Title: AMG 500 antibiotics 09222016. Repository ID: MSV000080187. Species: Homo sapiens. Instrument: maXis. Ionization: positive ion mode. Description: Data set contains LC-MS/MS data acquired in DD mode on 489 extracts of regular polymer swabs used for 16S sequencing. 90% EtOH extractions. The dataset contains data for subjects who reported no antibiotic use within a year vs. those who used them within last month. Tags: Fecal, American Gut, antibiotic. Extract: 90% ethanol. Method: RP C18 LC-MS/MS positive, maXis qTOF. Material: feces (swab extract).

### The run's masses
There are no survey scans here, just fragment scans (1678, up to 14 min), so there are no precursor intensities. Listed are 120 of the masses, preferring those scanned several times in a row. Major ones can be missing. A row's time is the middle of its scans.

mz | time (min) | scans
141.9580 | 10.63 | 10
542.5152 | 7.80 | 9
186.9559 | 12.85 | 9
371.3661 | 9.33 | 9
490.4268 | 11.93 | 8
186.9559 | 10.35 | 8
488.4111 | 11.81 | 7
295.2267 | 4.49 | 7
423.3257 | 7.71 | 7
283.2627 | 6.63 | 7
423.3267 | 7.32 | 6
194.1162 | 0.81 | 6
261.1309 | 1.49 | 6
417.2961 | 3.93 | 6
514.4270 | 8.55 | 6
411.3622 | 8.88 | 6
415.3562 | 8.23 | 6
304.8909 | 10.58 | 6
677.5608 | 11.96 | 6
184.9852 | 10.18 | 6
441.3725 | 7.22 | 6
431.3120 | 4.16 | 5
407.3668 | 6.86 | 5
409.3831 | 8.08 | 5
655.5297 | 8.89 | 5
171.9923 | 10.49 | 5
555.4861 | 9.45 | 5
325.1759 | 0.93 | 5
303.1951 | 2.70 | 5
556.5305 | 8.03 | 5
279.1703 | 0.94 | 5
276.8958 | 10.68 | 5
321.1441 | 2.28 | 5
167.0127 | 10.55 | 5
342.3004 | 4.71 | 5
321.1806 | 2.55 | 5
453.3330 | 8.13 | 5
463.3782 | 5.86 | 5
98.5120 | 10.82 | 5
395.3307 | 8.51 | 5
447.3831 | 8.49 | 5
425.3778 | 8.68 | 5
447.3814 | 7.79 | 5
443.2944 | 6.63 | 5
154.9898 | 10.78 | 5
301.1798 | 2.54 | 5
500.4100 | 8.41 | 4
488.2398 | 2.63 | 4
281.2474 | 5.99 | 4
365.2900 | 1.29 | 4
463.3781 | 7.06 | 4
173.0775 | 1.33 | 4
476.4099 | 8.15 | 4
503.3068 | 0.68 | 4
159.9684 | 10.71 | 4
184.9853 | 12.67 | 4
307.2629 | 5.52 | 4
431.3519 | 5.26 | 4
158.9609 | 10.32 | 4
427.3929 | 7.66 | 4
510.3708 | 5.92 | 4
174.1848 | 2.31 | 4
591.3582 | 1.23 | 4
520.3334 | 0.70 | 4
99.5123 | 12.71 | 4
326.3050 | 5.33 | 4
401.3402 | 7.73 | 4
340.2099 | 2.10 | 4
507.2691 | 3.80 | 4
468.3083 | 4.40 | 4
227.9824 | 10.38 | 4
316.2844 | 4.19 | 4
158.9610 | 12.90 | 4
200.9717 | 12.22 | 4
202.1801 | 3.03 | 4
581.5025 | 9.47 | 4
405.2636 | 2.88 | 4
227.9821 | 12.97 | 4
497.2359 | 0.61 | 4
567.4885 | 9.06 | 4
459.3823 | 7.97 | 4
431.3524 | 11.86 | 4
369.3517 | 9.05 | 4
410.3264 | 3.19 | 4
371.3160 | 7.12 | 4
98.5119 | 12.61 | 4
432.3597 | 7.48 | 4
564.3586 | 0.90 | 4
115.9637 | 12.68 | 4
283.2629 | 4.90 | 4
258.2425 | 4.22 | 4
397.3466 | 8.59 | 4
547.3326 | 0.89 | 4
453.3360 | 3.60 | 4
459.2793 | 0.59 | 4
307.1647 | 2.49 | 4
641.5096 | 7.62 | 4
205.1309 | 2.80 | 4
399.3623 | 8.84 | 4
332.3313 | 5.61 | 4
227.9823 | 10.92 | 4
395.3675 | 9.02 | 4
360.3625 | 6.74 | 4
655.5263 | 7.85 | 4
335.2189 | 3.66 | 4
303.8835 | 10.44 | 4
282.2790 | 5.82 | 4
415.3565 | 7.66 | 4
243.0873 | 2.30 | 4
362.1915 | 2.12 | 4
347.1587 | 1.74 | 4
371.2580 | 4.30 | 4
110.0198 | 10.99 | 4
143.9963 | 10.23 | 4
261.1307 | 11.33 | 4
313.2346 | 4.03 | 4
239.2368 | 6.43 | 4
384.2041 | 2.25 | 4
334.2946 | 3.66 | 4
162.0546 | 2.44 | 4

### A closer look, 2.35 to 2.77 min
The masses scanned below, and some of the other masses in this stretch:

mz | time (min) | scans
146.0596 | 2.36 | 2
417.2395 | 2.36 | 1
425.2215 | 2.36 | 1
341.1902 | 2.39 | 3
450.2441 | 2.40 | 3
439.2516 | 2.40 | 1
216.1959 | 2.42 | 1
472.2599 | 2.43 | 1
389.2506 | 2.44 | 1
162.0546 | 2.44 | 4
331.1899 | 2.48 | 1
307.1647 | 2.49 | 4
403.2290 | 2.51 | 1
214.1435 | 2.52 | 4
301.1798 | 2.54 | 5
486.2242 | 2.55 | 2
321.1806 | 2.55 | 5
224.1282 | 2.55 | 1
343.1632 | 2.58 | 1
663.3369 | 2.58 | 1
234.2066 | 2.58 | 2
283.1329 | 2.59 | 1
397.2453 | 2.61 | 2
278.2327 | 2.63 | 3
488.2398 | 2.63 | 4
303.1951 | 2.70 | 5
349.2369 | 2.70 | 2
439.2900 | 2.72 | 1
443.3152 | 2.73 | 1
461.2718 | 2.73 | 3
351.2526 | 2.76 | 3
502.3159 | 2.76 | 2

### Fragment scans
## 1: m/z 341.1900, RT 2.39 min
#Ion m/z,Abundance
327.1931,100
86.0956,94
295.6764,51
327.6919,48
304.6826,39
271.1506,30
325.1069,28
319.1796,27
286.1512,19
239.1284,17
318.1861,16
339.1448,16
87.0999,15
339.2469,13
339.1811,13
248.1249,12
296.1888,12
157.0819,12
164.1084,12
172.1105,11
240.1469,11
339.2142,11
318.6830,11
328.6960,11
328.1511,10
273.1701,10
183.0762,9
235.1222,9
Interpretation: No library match. No formula scored well. Small ions: 86.0956 C5H12N+. Often a marker: 86.0956 (leucine or isoleucine immonium); isomers are possible.

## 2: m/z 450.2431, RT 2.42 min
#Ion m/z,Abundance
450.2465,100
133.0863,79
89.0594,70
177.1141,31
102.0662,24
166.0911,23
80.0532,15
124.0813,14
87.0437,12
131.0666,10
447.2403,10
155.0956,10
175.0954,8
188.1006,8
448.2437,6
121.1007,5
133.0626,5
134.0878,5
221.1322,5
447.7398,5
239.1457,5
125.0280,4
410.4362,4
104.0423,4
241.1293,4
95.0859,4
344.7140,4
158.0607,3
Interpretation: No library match. No formula scored well. Small ions: 121.1007 C9H13+, 89.0594 C4H9O2+, 87.0437 C4H7O2+. Often a marker: 89.0594 (polyethylene glycol unit); isomers are possible.

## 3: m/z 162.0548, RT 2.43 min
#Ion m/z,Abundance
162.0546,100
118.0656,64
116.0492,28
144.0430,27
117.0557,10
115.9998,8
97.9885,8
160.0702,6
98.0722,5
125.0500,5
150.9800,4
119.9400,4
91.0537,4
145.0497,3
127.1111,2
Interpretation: Tentative composition C9H8NO2+. The call may need more than this one scan.
Fragment ions:
  91.0537 C7H7+ (loss of C2HNO2)
  116.0492 C8H6N+ (loss of CH2O2)
  118.0656 C8H8N+ (loss of CO2)
  144.0430 C9H6NO+ (loss of H2O)
  162.0546 precursor
Possible structures for C9H7NO2 [M+H]+ (probability):
  Indole-3-carboxylic acid, O=C(O)c1c[nH]c2ccccc12 (0.24)
  3aH-indole-6-carboxylic acid, O=C(O)C1=CC2=NC=CC2C=C1 (0.04)
  3aH-indole-5-carboxylic acid, O=C(O)C1=CC2C=CN=C2C=C1 (0.03)
  something else (0.69)

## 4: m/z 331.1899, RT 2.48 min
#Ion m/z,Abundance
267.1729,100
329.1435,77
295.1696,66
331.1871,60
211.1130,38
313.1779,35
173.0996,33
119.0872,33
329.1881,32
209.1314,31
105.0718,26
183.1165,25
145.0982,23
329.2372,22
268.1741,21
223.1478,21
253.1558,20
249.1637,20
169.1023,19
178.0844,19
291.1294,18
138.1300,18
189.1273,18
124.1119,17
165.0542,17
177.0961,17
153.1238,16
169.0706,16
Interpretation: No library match. No formula scored well. Losses from the precursor: H2O to 313.1779, CH2O2 + H2O to 267.1729. Small ions: 124.1119 C8H14N+.

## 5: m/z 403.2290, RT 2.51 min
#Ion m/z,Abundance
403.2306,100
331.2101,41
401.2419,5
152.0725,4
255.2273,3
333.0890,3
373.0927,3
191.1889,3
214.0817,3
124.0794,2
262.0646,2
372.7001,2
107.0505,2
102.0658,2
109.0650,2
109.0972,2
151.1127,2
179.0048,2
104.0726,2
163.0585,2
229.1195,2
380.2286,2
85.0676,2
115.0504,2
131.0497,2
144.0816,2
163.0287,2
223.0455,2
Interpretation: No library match. No formula scored well. Small ions: 109.0650 C7H9O+, 102.0658 C3H8N3O+.

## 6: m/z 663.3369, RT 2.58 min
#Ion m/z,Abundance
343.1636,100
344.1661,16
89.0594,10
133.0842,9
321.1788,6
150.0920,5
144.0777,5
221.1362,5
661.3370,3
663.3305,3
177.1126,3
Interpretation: Tentative composition C34H48N4NaO8+.
Fragment ions:
  144.0777 C8H11NNa+
  321.1788 C17H25N2O4+
  343.1636 C19H23N2O4+
  663.3305 precursor

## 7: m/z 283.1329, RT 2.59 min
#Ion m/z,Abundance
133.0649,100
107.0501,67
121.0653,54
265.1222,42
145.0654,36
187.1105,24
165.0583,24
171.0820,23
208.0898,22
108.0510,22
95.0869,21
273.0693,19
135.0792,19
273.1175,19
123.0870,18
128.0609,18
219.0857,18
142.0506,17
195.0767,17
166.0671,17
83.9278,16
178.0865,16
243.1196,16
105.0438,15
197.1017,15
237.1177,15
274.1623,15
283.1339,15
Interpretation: Tentative composition C18H19O3+.

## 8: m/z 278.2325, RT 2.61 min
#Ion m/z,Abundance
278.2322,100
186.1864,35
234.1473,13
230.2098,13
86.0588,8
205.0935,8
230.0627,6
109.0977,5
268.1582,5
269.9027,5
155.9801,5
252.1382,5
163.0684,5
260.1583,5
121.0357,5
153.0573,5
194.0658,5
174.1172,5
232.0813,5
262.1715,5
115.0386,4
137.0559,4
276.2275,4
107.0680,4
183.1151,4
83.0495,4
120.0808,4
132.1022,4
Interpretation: Ion formula C14H32NO4+; adduct and structure open. A better scan would help confirm this.

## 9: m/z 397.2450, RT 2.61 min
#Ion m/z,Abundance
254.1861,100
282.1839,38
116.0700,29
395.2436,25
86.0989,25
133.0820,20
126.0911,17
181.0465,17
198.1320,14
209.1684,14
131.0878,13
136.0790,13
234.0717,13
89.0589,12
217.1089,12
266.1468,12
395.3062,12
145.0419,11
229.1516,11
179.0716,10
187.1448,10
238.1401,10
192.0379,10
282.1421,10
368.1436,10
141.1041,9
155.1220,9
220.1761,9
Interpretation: Tentative composition C19H33N4O5+.
Fragment ions:
  116.0700 C5H10NO2+
  126.0911 C7H12NO+
  179.0716 C13H9N+•
  181.0465 C7H7N3O3+•
  217.1089 C13H15NO2+•
  254.1861 C13H24N3O2+ (loss of C6H9NO3)
  282.1839 C17H22N4+•
Possible structures for C19H32N4O5 [M+H]+ (probability):
  CCC(C)C(NC(=O)C1NC1C(=O)NCC(C)C)C(=O)N1CCCC1C(=O)O (0.19)
  CC(C)CNC(=O)C1NC1C(=O)NC(CC(C)C)C(=O)N1CCCC1C(=O)O (0.11)
  something else (0.70)

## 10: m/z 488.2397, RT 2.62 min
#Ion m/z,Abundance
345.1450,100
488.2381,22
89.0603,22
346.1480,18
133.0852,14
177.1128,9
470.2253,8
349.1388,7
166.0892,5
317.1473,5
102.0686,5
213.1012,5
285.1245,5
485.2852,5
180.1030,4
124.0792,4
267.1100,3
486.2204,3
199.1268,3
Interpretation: Tentative composition C25H34N3O7+. A better scan would help confirm this.

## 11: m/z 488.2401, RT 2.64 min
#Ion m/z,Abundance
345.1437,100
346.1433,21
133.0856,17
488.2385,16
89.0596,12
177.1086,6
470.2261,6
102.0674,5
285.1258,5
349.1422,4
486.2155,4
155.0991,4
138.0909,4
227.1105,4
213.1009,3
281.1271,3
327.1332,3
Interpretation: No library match. No formula scored well. Small ions: 133.0856 C6H13O3+, 89.0596 C4H9O2+. Often a marker: 133.0856 (polyethylene glycol unit); isomers are possible.

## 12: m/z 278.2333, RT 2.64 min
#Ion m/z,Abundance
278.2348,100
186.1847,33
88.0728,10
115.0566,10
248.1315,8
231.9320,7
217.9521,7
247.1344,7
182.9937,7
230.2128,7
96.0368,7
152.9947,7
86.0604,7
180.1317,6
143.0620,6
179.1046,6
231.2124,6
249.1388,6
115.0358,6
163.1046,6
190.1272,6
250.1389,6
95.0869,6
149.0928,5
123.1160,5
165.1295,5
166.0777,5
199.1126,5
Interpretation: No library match. No formula scored well.

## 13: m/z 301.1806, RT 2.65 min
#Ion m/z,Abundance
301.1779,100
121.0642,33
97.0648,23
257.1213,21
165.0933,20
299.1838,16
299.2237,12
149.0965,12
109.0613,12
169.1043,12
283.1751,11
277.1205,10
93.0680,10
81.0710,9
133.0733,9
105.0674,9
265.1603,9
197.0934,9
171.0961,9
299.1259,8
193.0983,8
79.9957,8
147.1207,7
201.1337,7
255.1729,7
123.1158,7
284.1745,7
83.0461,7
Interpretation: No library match. No formula scored well. Small ions: 123.1158 C9H15+, 121.0642 C8H9O+, 97.0648 C6H9O+.

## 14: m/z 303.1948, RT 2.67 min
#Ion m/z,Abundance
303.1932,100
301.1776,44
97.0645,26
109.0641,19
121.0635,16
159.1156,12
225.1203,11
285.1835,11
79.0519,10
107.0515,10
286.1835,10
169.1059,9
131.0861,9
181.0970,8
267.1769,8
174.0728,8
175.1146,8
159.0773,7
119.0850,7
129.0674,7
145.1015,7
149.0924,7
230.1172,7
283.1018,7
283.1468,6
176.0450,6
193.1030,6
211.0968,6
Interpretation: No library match. No formula scored well. Losses from the precursor: H2O to 285.1835. Small ions: 159.1156 C12H15+, 119.0850 C9H11+, 97.0645 C6H9O+.

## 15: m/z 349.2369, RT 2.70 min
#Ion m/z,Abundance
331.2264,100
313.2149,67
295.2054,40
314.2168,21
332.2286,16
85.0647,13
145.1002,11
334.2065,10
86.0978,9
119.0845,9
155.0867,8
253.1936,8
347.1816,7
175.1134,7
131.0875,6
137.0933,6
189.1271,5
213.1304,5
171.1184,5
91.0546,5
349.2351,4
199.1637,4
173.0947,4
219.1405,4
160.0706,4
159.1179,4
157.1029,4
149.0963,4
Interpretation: Ion formula C21H33O4+; adduct and structure open. Likely class: Steroids and steroid derivatives.
Fragment ions:
  85.0647 C5H9O+
  91.0546 C7H7+
  119.0845 C9H11+
  145.1002 C11H13+
  173.0947 C12H13O+ (loss of C9H20O3)
  189.1271 C13H17O+ (loss of C8H16O3)
  253.1936 C19H25+
  295.2054 C21H27O+ (loss of 3 H2O)
  313.2149 C21H29O2+ (loss of 2 H2O)
  331.2264 C21H31O3+ (loss of H2O)
  349.2351 precursor
Possible structures for C21H32O4 [M+H]+ (probability):
  Alfadolone, CC12CC(=O)C3C(CCC4CC(O)CCC43C)C1CCC2C(=O)CO (0.26)
  CC(=O)C1(O)CCC2C3CCC4CC(O)CCC4(C)C3C(=O)CC21C (0.20)
  5beta-dihydrocorticosterone, CC12CC(O)C3C(CCC4CC(=O)CCC43C)C1CCC2C(=O)CO (0.05)
  something else (0.49)

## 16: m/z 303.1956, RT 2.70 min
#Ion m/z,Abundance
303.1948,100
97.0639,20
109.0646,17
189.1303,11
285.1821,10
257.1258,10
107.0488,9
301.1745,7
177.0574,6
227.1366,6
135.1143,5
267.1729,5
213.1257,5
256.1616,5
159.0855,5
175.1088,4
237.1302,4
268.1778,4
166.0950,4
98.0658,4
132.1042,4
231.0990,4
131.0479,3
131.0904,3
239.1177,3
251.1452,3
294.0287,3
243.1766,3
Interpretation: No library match. No formula scored well. Losses from the precursor: 2 H2O to 267.1729. Small ions: 109.0646 C7H9O+, 107.0488 C7H7O+.

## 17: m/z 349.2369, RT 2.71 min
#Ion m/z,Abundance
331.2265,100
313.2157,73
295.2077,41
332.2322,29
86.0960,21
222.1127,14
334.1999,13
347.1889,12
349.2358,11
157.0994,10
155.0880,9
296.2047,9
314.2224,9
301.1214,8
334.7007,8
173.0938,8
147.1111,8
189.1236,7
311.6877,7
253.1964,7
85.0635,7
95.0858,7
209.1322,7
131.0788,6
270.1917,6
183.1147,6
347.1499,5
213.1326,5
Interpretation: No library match. No formula scored well. Losses from the precursor: H2O to 331.2265, 2 H2O to 313.2157. Small ions: 95.0858 C7H11+, 86.0960 C5H12N+. Often a marker: 86.0960 (leucine or isoleucine immonium); isomers are possible.

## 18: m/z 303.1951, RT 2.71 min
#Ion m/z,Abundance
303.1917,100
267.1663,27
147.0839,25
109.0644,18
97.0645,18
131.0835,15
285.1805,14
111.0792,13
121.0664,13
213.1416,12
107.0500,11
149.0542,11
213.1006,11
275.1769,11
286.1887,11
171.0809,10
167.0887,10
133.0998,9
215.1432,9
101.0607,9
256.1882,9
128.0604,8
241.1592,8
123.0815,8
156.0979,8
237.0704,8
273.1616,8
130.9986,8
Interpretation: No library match. No formula scored well. Small ions: 109.0644 C7H9O+, 97.0645 C6H9O+.

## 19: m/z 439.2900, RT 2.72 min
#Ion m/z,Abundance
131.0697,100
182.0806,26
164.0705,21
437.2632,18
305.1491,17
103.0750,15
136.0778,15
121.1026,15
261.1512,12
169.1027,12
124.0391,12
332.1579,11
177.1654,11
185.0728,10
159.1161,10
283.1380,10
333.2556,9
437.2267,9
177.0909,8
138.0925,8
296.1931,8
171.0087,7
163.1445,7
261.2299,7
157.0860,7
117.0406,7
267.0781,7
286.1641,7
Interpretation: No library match. No formula scored well. Small ions: 159.1161 C12H15+, 157.0860 C8H13O3+, 131.0697 C6H11O3+, 124.0391 C6H6NO2+, 103.0750 C5H11O2+.

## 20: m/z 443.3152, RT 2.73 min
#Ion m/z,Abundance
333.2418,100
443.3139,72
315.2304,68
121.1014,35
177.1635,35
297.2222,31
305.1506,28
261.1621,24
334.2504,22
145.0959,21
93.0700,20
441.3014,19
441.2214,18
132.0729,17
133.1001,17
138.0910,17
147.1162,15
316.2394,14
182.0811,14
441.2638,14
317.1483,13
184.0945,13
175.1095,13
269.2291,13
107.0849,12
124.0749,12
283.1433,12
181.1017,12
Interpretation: Ion formula C28H43O4+; adduct and structure open.
Fragment ions:
  93.0700 C7H9+
  107.0849 C8H11+
  121.1014 C9H13+
  133.1001 C10H13+
  147.1162 C11H15+
  177.1635 C13H21+
  315.2304 C21H31O2+ (loss of C7H12O2)
  316.2394 C21H32O2+•
  333.2418 C21H33O3+ (loss of C7H10O)
  334.2504 C21H34O3+•
  443.3139 precursor
Possible structures for C28H42O4 [M+H]+ (probability):
  CC1=C(OC(=O)C=C2C(=O)CCC3(C)C2CCC3C(C)C=CC(C)C(C)C)CC(O)CC1 (0.19)
  Triptocalline A, CC1=C2CCC3C(C)(CCC4(C)C5CC(C)C(=O)C(O)C5(C)CCC34C)C2CC(O)C1=O (0.05)
  something else (0.76)

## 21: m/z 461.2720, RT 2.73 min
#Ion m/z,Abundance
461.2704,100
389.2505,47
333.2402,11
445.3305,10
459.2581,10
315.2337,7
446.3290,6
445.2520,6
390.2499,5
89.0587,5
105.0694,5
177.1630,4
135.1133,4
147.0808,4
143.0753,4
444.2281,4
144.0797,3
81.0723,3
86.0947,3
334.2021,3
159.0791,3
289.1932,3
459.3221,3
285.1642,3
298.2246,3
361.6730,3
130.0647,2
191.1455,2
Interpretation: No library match. No formula scored well. Small ions: 144.0797 C10H10N+, 130.0647 C9H8N+, 105.0694 C8H9+, 89.0587 C4H9O2+.

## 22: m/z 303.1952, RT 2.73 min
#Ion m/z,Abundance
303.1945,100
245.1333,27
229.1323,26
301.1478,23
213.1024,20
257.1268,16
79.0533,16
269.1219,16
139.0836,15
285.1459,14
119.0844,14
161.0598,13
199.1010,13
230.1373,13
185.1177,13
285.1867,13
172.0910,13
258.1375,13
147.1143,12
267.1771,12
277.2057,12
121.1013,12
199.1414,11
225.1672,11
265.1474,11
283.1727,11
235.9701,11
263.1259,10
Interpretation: Tentative composition C19H27O3+. Some main peaks are unassigned, so the spectrum may be mixed.

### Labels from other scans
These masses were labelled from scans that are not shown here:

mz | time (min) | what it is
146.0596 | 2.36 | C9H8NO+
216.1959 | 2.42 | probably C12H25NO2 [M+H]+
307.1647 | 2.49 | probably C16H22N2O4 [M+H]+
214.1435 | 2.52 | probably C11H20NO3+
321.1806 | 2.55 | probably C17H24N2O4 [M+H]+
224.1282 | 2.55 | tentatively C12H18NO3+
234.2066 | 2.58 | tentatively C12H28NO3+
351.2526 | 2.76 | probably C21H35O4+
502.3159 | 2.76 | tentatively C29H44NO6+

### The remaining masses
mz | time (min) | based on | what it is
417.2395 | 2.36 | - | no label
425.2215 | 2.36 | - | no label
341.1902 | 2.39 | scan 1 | no label
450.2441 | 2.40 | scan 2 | no label
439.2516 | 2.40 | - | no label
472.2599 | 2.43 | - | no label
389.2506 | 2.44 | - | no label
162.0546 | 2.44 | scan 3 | tentatively C9H8NO2+
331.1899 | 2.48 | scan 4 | no label
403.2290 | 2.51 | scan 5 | no label
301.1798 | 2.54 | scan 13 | no label
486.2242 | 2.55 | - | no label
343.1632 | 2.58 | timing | probably [M+Na]+ of the molecule that gives 321.1806 (C17H24N2O4)
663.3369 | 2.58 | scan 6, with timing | probably [2M+Na]+ of the molecule that gives 321.1806 (C17H24N2O4)
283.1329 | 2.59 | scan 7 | tentatively C18H19O3+
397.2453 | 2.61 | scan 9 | tentatively C19H33N4O5+
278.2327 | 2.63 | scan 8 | probably C14H32NO4+
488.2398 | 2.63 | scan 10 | tentatively C25H34N3O7+
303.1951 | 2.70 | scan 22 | tentatively C19H27O3+ (the spectrum may be mixed)
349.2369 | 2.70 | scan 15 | C21H33O4+
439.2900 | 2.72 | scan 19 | no label
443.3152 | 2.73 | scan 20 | C28H43O4+
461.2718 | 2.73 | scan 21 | no label

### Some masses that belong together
- At 2.55 min, 3 masses probably come from one molecule, C17H24N2O4: 321.1806 [M+H]+, 343.1632 [M+Na]+ and 663.3369 [2M+Na]+.